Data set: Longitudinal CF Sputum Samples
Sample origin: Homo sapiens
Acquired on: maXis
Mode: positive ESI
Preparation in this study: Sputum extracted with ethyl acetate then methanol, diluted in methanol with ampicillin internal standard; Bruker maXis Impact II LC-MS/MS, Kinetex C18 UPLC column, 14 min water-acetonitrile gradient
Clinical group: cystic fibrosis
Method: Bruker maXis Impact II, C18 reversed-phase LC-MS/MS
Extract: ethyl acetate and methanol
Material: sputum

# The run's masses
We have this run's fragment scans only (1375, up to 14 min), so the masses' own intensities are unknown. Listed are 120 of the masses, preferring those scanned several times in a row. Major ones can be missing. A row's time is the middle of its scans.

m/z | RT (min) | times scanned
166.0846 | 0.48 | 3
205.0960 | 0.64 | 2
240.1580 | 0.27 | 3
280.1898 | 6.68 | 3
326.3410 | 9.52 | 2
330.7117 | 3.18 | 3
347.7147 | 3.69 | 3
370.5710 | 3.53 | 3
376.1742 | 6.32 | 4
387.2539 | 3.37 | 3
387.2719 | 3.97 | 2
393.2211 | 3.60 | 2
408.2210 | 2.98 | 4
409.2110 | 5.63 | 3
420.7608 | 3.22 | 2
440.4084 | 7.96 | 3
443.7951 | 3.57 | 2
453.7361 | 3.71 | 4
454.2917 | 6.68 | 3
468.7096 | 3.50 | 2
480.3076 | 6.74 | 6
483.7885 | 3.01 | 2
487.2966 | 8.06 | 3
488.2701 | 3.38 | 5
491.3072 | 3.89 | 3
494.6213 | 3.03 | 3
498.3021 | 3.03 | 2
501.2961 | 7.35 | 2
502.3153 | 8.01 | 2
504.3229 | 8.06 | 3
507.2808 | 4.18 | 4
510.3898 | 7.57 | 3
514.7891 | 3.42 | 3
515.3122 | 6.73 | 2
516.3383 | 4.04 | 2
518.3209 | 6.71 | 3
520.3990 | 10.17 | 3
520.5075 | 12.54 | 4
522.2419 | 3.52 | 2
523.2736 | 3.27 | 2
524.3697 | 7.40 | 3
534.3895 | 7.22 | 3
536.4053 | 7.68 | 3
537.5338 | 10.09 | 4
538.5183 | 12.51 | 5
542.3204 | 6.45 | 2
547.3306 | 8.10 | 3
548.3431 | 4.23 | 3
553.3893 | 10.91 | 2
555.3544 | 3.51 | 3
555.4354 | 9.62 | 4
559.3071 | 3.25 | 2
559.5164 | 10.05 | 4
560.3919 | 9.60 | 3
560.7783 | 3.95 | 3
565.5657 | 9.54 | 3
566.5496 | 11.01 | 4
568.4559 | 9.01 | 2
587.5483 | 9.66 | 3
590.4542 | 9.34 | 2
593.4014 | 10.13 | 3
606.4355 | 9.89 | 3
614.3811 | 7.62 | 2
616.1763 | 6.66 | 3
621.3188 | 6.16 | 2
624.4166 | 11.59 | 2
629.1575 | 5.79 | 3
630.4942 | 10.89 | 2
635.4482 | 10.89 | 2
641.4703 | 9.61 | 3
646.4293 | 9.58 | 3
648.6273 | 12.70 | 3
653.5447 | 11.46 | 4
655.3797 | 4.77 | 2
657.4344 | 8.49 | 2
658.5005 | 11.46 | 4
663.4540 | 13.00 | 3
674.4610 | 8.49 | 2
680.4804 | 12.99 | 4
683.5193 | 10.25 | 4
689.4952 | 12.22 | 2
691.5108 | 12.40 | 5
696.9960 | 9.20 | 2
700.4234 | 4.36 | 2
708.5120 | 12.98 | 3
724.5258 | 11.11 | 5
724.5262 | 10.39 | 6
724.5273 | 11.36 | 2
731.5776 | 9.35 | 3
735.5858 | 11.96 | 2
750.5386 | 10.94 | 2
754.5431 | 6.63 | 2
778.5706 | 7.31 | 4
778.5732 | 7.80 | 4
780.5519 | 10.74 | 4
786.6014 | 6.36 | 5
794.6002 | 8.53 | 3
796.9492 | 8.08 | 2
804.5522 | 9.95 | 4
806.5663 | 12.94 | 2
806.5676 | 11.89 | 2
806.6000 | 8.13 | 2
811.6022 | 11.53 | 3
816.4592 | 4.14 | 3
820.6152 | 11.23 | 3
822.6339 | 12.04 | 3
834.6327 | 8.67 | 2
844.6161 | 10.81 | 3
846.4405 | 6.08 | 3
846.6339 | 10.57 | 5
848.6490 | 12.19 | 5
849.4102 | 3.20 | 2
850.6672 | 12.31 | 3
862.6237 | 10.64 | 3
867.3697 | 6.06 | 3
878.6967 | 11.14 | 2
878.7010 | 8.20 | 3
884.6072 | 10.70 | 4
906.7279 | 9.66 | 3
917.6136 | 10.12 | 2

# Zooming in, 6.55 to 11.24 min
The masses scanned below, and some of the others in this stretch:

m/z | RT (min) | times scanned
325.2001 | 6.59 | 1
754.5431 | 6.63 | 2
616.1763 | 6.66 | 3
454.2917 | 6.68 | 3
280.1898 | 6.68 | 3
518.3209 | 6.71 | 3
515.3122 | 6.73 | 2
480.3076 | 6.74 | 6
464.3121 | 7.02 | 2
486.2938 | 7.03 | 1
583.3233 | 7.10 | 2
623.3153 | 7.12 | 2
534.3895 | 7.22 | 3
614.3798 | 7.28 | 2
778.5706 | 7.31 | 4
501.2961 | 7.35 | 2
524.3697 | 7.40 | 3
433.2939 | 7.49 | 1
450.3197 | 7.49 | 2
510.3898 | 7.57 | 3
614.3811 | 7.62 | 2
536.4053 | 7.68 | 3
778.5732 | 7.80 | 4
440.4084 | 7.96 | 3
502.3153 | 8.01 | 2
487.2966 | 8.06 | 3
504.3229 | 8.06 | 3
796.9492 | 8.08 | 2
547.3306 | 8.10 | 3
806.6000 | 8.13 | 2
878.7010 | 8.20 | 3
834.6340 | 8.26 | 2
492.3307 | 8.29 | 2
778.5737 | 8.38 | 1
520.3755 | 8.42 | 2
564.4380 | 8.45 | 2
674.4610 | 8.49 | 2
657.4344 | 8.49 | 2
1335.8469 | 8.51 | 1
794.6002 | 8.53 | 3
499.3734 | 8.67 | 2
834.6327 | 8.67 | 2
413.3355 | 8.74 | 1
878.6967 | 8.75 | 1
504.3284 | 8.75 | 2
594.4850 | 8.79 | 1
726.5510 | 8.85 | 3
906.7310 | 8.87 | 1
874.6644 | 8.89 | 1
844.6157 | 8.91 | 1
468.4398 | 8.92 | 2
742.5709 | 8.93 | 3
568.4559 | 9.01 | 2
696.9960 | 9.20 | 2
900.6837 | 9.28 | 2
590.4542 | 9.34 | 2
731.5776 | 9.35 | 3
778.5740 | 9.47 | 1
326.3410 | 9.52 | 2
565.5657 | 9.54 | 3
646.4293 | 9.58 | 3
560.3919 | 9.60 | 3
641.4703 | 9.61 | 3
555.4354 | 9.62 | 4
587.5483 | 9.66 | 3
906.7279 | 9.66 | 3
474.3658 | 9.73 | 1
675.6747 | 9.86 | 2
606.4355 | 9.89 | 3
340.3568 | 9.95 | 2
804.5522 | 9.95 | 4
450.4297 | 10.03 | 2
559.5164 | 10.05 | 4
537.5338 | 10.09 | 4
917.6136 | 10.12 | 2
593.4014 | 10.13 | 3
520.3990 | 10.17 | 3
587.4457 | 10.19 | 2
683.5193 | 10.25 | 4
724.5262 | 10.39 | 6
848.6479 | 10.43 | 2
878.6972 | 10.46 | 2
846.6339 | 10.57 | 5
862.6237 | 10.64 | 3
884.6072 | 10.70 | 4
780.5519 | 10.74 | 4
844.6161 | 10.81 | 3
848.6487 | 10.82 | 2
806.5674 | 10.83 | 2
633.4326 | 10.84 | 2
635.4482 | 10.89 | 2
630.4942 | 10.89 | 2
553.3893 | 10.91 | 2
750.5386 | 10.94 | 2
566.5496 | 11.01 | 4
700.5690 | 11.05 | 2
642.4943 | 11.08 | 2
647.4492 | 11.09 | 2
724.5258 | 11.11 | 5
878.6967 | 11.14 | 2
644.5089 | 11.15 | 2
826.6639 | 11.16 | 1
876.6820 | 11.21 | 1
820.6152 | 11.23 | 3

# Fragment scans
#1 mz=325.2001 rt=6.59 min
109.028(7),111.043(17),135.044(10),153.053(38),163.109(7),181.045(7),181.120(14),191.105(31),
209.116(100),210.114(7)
C18H29O5+; most likely C18H28O5 as [M+H]+. No structure assigned. Estimated probability 0.93.
Peak assignments:
- 109.028 C6H5O2+
- 111.043 C6H7O2+
- 135.044 C8H7O2+
- 153.053 C8H9O3+
- 191.105 C12H15O2+
- 209.116 C12H17O3+

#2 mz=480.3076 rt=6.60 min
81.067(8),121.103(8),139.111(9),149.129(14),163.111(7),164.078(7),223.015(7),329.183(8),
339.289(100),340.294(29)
LPE 18:1, C23H46NO7P, [M+H]+; lysophosphatidylethanolamine by its class-specific fragments.
Peak assignments:
- 139.111 C9H15O+
- 163.111 C11H15O+

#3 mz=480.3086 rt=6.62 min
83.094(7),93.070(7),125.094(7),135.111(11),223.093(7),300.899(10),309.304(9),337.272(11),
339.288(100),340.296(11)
Fragments are those of a lysophosphatidylethanolamine. Mass fits LPE 18:1, C23H46NO7P, as [M+H]+.
Peak assignments:
- 93.070 C7H9+
- 337.272 C21H37O3+
- 339.288 C21H39O3+

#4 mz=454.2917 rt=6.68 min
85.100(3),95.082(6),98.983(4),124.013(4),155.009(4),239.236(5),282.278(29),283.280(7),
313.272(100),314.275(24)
[M+H]+ of LPE 16:0, C21H44NO7P (rule-based lipid annotation).
Peak assignments:
- 239.236 C16H31O+
- 282.278 C18H36NO+
- 313.272 C19H37O3+

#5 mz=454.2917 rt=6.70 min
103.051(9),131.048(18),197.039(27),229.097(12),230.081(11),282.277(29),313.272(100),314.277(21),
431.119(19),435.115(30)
LPE 16:0, C21H44NO7P, [M+H]+; lysophosphatidylethanolamine by its class-specific fragments.
Peak assignments:
- 131.048 C9H7O+
- 229.097 C11H18O3P+
- 282.277 C18H36NO+
- 313.272 C19H37O3+

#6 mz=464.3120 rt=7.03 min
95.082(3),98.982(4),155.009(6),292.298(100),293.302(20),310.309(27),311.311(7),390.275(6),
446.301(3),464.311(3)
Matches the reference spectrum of LPE O-18:2: C23H46NO6P, ion [M+H]+. Double-bond position and branching are not determined. (ether lysophosphatidylethanolamine).
Peak assignments:
- 155.009 C3H8O5P+
- 292.298 C20H38N+
- 310.309 C20H40NO+
- 390.275 C20H41NO4P+
- 446.301 C23H45NO5P+
- 464.311 C23H47NO6P+ precursor

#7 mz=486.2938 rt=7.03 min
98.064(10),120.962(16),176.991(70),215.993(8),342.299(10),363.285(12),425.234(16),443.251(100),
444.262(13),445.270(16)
Appears at about the same time as scan 6, and the two masses fit one molecule, C23H46NO6P, as [M+H]+ there and [M+Na]+ here. So this ion is probably C23H46NNaO6P+.
Peak assignments:
- 176.991 C3H7NaO5P+
- 342.299 C20H40NO3+
- 363.285 C21H40NaO3+
- 443.251 C21H41NaO6P+
- 445.270 C23H42O6P+

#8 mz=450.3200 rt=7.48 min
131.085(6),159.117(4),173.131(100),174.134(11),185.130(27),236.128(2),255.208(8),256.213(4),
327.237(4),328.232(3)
Tentatively CC(C)c1ccc2c(c1)CCC1C(C)(C(=O)OCCOCCOCCO)CCCC21C (C26H40O5, [M+NH4]+). Estimated probability 0.70. Likely class: Prenol lipids.
Candidates for C26H40O5 [M+NH4]+, with the chance of each:
- CC(C)c1ccc2c(c1)CCC1C(C)(C(=O)OCCOCCOCCO)CCCC21C: 70%
- something else: 30%
Peak assignments:
- 131.085 C10H11+
- 173.131 C13H17+
- 185.130 C14H17+
- 255.208 C19H27+

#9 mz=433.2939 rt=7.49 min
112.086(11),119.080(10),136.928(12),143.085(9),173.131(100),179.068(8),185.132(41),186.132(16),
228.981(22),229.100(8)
Elutes with scan 8, and the two masses fit one molecule, C26H40O5, as [M+NH4]+ there and [M+H]+ here. That would make the ion C26H41O5+.
Candidates for C26H40O5 [M+H]+, with the chance of each:
- Vibsanin Q, COC(C)(C)C=CCC1(C)C=CC(OC(=O)C=C(C)C)C2(C)OC2CCC(CO)=CC1: 19%
- CC(=O)OC1CCC2(C)C(=CCC3C2C(OC(C)=O)CC2(C)C(C(C)CO)CCC32)C1: 4%
- CCOC(=O)C1(C)CC=C(C)C=CCCC=C(C)C=CC(O)CC2CC1OC(C)(C)O2: 4%
- something else: 73%
Peak assignments:
- 143.085 C11H11+
- 173.131 C13H17+
- 185.132 C14H17+
- 229.100 C18H13+

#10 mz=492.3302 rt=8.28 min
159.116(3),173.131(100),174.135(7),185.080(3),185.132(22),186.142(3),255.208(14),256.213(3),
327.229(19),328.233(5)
C28H46NO6+; most likely C28H42O6 as [M+NH4]+. No structure assigned. Estimated probability 0.95. Likely class: Prenol lipids.
Candidates for C28H42O6 [M+NH4]+, with the chance of each:
- CC(=O)OCCOCCOCCOC(=O)C1(C)CCCC2(C)c3ccc(C(C)C)cc3CCC12 (in silico): 21%
- something else: 79%
Peak assignments:
- 173.131 C13H17+
- 185.132 C14H17+
- 255.208 C19H27+
- 327.229 C22H31O2+

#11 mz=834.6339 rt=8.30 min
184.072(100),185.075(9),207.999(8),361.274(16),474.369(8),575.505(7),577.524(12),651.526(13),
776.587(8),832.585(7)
Tentative composition C49H89NO7P+. Estimated probability 0.58. Likely class: Glycerophospholipids.
Peak assignments:
- 207.999 C5H7NO6P+
- 474.369 C26H53NO4P+
- 651.526 C36H76O7P+
- 776.587 C46H83NO6P+

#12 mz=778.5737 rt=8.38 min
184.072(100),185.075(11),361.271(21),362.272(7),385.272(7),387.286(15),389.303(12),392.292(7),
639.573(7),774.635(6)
Ion formula C45H81NO7P+; adduct and structure open. Estimated probability 0.96. Likely class: Glycerophospholipids.
Peak assignments:
- 361.271 C23H37O3+
- 385.272 C25H37O3+
- 387.286 C25H39O3+
- 389.303 C25H41O3+

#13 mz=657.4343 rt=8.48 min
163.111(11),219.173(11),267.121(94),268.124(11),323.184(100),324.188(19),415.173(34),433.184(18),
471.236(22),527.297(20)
Tentatively CC(C)(C)c1cc(CCC(=O)OCC(CO)(CO)COC(=O)CCc2cc(C(C)(C)C)c(O)c(C(C)(C)C)c2)cc(C(C)(C)C)c1O (C39H60O8, [M+H]+). Estimated probability 0.65. Likely class: Benzene and substituted derivatives.
Candidates for C39H60O8 [M+H]+, with the chance of each:
- CC(C)(C)c1cc(CCC(=O)OCC(CO)(CO)COC(=O)CCc2cc(C(C)(C)C)c(O)c(C(C)(C)C)c2)cc(C(C)(C)C)c1O: 65%
- CC(C)(C)c1cc(CCC(=O)OCC(C)(COC(=O)CCc2cc(C(C)(C)C)c(O)c(C(C)(C)C)c2)C(O)O)cc(C(C)(C)C)c1O: 7%
- something else: 28%
Peak assignments:
- 163.111 C11H15O+
- 219.173 C15H23O+
- 267.121 C14H19O5+
- 323.184 C18H27O5+
- 415.173 C23H27O7+
- 433.184 C23H29O8+
- 471.236 C27H35O7+
- 527.297 C31H43O7+

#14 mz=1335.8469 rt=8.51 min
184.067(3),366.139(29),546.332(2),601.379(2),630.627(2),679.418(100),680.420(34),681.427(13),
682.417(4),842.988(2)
Comes out with scan 13, and together they fit one molecule, C39H60O8, as [M+H]+ there and [2M+Na]+ here. So this ion is probably C78H120NaO16+.

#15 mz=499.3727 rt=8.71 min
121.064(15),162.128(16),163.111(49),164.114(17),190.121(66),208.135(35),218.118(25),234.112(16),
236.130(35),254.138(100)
Small ions: 163.111 C11H15O+. No formula scored well. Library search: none.

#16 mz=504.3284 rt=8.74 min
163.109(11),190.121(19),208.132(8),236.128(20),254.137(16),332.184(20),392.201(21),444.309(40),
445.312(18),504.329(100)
Tentative composition C27H47NNaO6+. Estimated probability 0.61.
Peak assignments:
- 190.121 C12H16NO+
- 208.132 C12H18NO2+
- 254.137 C13H20NO4+
- 392.201 C19H31NNaO6+
- 444.309 C27H42NO4+
- 504.329 C27H47NNaO6+ precursor

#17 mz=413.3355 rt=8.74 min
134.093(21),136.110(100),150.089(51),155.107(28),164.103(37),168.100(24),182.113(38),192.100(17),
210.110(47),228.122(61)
Tentative composition C23H45N2O4+. A better scan would help confirm this. Estimated probability 0.76.
Peak assignments:
- 136.110 C9H14N+
- 192.100 C11H14NO2+
- 210.110 C11H16NO3+
- 228.122 C11H18NO4+

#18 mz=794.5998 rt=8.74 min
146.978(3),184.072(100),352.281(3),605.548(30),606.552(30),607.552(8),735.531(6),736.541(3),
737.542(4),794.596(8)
A weak lead: PC O-38:5, C46H84NO7P, [M+H]+. A better scan would help confirm this. Estimated probability 0.65.
Peak assignments:
- 605.548 C39H73O4+
- 606.552 C35H77NO4P+
- 794.596 C46H85NO7P+ precursor

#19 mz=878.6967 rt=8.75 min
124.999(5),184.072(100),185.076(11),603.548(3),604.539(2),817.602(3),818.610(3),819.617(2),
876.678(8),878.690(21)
C52H97NO7P+; most likely C52H96NO7P as [M+H]+. No structure assigned. Estimated probability 0.84.
Peak assignments:
- 124.999 C2H6O4P+
- 878.690 C52H97NO7P+ precursor

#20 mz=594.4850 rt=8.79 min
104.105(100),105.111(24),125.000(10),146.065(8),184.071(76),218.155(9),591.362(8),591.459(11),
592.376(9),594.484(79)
C32H69NO6P+; most likely C32H68NO6P as [M+H]+. No structure assigned. Estimated probability 0.86. Likely class: Glycerophospholipids. A better scan would help confirm this.
Peak assignments:
- 104.105 C5H14NO+
- 125.000 C2H6O4P+
- 594.484 C32H69NO6P+ precursor

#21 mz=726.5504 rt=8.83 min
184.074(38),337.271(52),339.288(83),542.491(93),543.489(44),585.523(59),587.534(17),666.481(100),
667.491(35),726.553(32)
No formula scored well. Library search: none.

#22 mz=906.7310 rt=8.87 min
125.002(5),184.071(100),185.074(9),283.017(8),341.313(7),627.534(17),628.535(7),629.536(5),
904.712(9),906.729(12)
A weak lead: PC O-46:5, C54H100NO7P, [M+H]+. Estimated probability 0.61.

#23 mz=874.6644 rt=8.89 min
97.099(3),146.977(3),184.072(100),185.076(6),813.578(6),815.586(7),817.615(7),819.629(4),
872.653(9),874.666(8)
A weak lead: PC O-44:7, C52H92NO7P, [M+H]+. A better scan would help confirm this. Estimated probability 0.69.
Peak assignments:
- 815.586 C49H84O7P+
- 874.666 C52H93NO7P+ precursor

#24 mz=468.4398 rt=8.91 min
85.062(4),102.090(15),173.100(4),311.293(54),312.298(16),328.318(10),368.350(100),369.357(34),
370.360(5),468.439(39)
[M+H]+ of C29H57NO3; a weak lead is CCCCCCCCCCCCCCCCCC(=O)OCCN1C(C)(C)CC(O)CC1(C)C or something close to it. Estimated probability 0.61.
Peak assignments:
- 102.090 C5H12NO+
- 311.293 C20H39O2+
- 328.318 C20H42NO2+
- 368.350 C23H46NO2+
- 468.439 C29H58NO3+ precursor

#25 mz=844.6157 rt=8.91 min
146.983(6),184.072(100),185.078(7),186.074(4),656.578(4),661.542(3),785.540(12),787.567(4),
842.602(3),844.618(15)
Tentative composition C48H88NNaO7P+. Estimated probability 0.52.
Peak assignments:
- 146.983 C4H4O4P+
- 785.540 C45H79NaO7P+
- 844.618 C48H88NNaO7P+ precursor

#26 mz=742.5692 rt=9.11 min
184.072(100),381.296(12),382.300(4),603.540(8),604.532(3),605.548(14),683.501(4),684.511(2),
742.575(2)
C42H81NO7P+; most likely C42H80NO7P as [M+H]+. No structure assigned. Estimated probability 0.92. Likely class: Glycerophospholipids.
Peak assignments:
- 381.296 C23H41O4+
- 605.548 C39H73O4+
- 742.575 C42H81NO7P+ precursor

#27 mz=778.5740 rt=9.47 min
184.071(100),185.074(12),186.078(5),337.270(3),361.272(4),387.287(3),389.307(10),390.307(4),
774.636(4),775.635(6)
Ion formula C45H81NO7P+; adduct and structure open. Estimated probability 0.96. Likely class: Glycerophospholipids.
Peak assignments:
- 361.272 C23H37O3+
- 389.307 C28H39N+•

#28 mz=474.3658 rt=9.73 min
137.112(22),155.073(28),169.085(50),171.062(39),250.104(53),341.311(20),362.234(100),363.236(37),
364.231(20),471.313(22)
No formula scored well. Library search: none.

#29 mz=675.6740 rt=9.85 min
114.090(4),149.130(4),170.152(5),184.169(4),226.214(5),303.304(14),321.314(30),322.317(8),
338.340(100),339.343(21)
Ion formula C44H87N2O2+; adduct and structure open. Estimated probability 1.00.
Peak assignments:
- 303.304 C22H39+
- 321.314 C22H41O+
- 338.340 C22H44NO+

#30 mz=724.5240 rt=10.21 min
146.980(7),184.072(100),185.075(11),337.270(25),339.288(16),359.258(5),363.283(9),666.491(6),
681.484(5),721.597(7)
Ion formula C41H75NO7P+; adduct and structure open. Estimated probability 0.94. Likely class: Glycerophospholipids.
Peak assignments:
- 337.270 C21H37O3+
- 339.288 C21H39O3+
- 681.484 C39H70O7P+

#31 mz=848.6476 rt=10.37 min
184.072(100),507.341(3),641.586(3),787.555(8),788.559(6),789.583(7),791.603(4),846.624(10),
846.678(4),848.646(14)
ether phosphatidylcholine; PC O-42:6; C50H90NO7P; [M+H]+.

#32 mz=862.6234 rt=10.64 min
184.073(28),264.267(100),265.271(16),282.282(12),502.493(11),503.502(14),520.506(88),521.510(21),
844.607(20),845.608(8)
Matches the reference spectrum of Hex2Cer 18:1;O2/16:0: C46H87NO13, ion [M+H]+. Belongs to dihexosylceramide.
Peak assignments:
- 264.267 C18H34N+
- 520.506 C34H66NO2+

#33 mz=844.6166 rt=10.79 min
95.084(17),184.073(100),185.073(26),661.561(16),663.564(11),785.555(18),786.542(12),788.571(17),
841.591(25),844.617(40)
Lipid: PC O-42:8 (C50H86NO7P, [M+H]+).
Peak assignments:
- 95.084 C7H11+
- 661.561 C42H78O3P+
- 786.542 C46H77NO7P+
- 844.617 C50H87NO7P+ precursor

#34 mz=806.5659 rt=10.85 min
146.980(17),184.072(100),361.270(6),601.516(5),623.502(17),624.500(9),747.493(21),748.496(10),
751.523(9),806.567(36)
C46H81NO8P+; most likely C46H80NO8P as [M+H]+. No structure assigned. Estimated probability 0.91. Likely class: Glycerophospholipids.
Peak assignments:
- 361.270 C23H37O3+
- 601.516 C39H69O4+
- 747.493 C43H72O8P+
- 751.523 C43H76O8P+

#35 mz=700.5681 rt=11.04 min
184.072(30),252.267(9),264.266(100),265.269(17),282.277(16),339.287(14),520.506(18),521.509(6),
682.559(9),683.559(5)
hexosylceramide; HexCer 18:1;O2/16:0; C40H77NO8; [M+H]+.
Peak assignments:
- 252.267 C17H34N+
- 264.266 C18H34N+
- 282.277 C18H36NO+
- 339.287 C21H39O3+
- 520.506 C34H66NO2+
- 682.559 C40H76NO7+

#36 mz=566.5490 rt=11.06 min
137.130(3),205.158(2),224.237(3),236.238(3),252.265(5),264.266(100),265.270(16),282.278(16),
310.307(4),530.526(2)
Fragments are those of a ceramide. Mass fits Cer 18:1;O2/18:0, C36H71NO3, as [M+H]+.
Peak assignments:
- 264.266 C18H34N+
- 282.278 C18H36NO+

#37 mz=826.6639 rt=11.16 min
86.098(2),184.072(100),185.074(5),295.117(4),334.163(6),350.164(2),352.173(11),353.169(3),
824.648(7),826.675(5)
Level 3: PC O-40:3 | C48H92NO7P | [M+H]+.

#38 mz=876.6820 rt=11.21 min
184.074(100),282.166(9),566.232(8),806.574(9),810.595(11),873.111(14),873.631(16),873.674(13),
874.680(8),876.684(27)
[M+H]+ of PC O-44:6, C52H94NO7P (rule-based lipid annotation).

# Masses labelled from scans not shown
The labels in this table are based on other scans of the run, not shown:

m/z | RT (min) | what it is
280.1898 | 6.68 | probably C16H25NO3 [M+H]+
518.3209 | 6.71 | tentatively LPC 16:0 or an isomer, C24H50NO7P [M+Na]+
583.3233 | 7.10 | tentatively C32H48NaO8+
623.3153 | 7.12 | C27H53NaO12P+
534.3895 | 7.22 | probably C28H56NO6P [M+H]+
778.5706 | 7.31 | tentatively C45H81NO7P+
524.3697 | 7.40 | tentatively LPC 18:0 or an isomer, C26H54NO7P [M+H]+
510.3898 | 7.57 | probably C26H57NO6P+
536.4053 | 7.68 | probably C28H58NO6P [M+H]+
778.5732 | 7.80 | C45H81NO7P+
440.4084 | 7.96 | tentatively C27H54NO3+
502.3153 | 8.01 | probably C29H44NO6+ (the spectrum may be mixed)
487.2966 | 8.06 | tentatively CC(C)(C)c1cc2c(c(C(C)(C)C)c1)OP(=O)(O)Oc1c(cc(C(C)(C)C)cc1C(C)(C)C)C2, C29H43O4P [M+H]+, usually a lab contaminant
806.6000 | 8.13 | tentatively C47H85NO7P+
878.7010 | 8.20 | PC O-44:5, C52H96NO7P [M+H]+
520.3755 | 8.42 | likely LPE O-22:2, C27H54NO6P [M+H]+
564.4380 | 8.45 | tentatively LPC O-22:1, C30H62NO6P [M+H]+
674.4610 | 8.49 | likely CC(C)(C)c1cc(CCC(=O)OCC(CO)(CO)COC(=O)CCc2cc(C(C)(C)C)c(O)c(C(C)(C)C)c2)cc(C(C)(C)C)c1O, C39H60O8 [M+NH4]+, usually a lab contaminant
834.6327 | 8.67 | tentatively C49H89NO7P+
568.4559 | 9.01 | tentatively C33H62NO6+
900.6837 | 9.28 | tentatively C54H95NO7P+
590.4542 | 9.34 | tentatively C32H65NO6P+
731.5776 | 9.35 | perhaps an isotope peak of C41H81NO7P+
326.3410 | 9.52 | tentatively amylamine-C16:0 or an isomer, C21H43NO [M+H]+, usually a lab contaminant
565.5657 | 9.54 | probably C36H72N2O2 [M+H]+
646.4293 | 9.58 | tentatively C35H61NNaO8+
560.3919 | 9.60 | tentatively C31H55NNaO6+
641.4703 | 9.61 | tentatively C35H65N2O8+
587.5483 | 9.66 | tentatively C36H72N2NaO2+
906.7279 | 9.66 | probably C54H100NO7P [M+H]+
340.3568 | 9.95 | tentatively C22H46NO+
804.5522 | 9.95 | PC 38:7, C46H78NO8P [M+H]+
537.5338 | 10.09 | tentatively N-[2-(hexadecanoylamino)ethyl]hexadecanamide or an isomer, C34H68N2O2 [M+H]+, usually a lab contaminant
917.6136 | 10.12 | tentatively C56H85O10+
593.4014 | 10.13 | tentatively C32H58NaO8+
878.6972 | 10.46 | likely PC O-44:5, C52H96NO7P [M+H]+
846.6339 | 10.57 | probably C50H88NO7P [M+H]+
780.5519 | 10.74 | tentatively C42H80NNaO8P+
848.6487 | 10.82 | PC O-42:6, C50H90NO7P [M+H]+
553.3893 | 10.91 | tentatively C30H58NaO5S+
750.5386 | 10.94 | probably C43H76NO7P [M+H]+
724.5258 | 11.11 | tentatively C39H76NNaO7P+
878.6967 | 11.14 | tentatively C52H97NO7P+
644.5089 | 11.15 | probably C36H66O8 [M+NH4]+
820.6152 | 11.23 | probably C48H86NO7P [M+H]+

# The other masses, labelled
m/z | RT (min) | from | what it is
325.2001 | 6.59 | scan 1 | probably C18H28O5 [M+H]+
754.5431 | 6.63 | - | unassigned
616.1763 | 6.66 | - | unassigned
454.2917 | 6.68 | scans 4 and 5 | LPE 16:0, C21H44NO7P [M+H]+
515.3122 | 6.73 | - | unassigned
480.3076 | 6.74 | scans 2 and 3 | LPE 18:1, C23H46NO7P [M+H]+
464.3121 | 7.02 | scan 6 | putatively LPE O-18:2, C23H46NO6P [M+H]+
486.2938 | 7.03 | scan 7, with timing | probably [M+Na]+ of the molecule that gives 464.3121 (putatively LPE O-18:2)
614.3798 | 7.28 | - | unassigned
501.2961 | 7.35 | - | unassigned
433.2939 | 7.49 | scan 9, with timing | probably [M+H]+ of the molecule that gives 450.3197 (C26H40O5), usually a lab contaminant
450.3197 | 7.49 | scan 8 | tentatively CC(C)c1ccc2c(c1)CCC1C(C)(C(=O)OCCOCCOCCO)CCCC21C, C26H40O5 [M+NH4]+, usually a lab contaminant
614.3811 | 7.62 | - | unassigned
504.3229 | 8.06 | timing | probably [M+NH4]+ of the molecule that gives 487.2966 (C29H43O4P), usually a lab contaminant
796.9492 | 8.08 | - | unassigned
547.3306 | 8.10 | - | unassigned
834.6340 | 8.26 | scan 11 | tentatively C49H89NO7P+
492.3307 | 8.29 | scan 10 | probably C28H42O6 [M+NH4]+
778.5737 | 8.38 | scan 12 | C45H81NO7P+
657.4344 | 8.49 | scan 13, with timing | probably [M+H]+ of the molecule that gives 674.4610 (C39H60O8), usually a lab contaminant
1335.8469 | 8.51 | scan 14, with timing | probably [2M+Na]+ of the molecule that gives 674.4610 (C39H60O8), usually a lab contaminant
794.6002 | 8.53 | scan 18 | tentatively PC O-38:5, C46H84NO7P [M+H]+
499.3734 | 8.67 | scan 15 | unassigned
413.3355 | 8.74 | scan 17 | tentatively C23H45N2O4+
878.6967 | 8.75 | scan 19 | probably C52H96NO7P [M+H]+
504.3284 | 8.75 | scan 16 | tentatively C27H47NNaO6+
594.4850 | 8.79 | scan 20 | probably C32H68NO6P [M+H]+
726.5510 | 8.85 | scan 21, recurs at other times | unassigned (perhaps background, or a peak's tail)
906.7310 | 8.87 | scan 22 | tentatively PC O-46:5, C54H100NO7P [M+H]+
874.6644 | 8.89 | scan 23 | tentatively PC O-44:7, C52H92NO7P [M+H]+
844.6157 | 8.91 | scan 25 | tentatively C48H88NNaO7P+
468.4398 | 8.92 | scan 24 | tentatively CCCCCCCCCCCCCCCCCC(=O)OCCN1C(C)(C)CC(O)CC1(C)C or an isomer, C29H57NO3 [M+H]+, usually a lab contaminant
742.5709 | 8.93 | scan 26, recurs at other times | probably C42H80NO7P [M+H]+ (perhaps background, or a peak's tail)
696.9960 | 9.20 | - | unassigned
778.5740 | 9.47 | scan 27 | C45H81NO7P+
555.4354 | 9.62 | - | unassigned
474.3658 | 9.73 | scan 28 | unassigned
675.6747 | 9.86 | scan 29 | C44H87N2O2+
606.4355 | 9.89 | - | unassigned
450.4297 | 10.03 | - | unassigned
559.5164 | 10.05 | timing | probably [M+Na]+ of the molecule that gives 537.5338 (tentatively N-[2-(hexadecanoylamino)ethyl]hexadecanamide or an isomer), usually a lab contaminant
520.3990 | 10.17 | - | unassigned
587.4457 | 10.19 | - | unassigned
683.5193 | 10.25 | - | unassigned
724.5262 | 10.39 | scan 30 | C41H75NO7P+
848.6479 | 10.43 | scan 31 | PC O-42:6, C50H90NO7P [M+H]+
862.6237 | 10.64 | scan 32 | putatively Hex2Cer 18:1;O2/16:0, C46H87NO13 [M+H]+
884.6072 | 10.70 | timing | probably [M+Na]+ of the molecule that gives 862.6237 (putatively Hex2Cer 18:1;O2/16:0)
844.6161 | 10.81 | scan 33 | PC O-42:8, C50H86NO7P [M+H]+
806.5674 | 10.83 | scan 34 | probably C46H80NO8P [M+H]+
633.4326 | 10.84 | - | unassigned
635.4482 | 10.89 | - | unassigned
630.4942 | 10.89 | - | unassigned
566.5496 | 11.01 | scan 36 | Cer 18:1;O2/18:0, C36H71NO3 [M+H]+
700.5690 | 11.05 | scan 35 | HexCer 18:1;O2/16:0, C40H77NO8 [M+H]+
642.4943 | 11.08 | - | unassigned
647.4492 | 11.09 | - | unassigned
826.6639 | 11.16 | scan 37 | PC O-40:3, C48H92NO7P [M+H]+
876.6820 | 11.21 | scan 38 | PC O-44:6, C52H94NO7P [M+H]+

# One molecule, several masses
- At 7.02 min, 2 masses probably come from one molecule, putatively LPE O-18:2 (C23H46NO6P): 464.3121 [M+H]+ and 486.2938 [M+Na]+.
- At 7.49 min, 2 masses probably come from one molecule, tentatively CC(C)c1ccc2c(c1)CCC1C(C)(C(=O)OCCOCCOCCO)CCCC21C (C26H40O5), usually a lab contaminant: 450.3197 [M+NH4]+ and 433.2939 [M+H]+.
- At 8.06 min, 2 masses probably come from one molecule, tentatively CC(C)(C)c1cc2c(c(C(C)(C)C)c1)OP(=O)(O)Oc1c(cc(C(C)(C)C)cc1C(C)(C)C)C2 (C29H43O4P), usually a lab contaminant: 487.2966 [M+H]+ and 504.3229 [M+NH4]+.
- At 8.49 min, 3 masses probably come from one molecule, likely CC(C)(C)c1cc(CCC(=O)OCC(CO)(CO)COC(=O)CCc2cc(C(C)(C)C)c(O)c(C(C)(C)C)c2)cc(C(C)(C)C)c1O (C39H60O8), usually a lab contaminant: 674.4610 [M+NH4]+, 657.4344 [M+H]+ and 1335.8469 [2M+Na]+.
- At 10.09 min, 2 masses probably come from one molecule, tentatively N-[2-(hexadecanoylamino)ethyl]hexadecanamide or an isomer (C34H68N2O2), usually a lab contaminant: 537.5338 [M+H]+ and 559.5164 [M+Na]+.
- At 10.64 min, 2 masses probably come from one molecule, putatively Hex2Cer 18:1;O2/16:0 (C46H87NO13): 862.6237 [M+H]+ and 884.6072 [M+Na]+.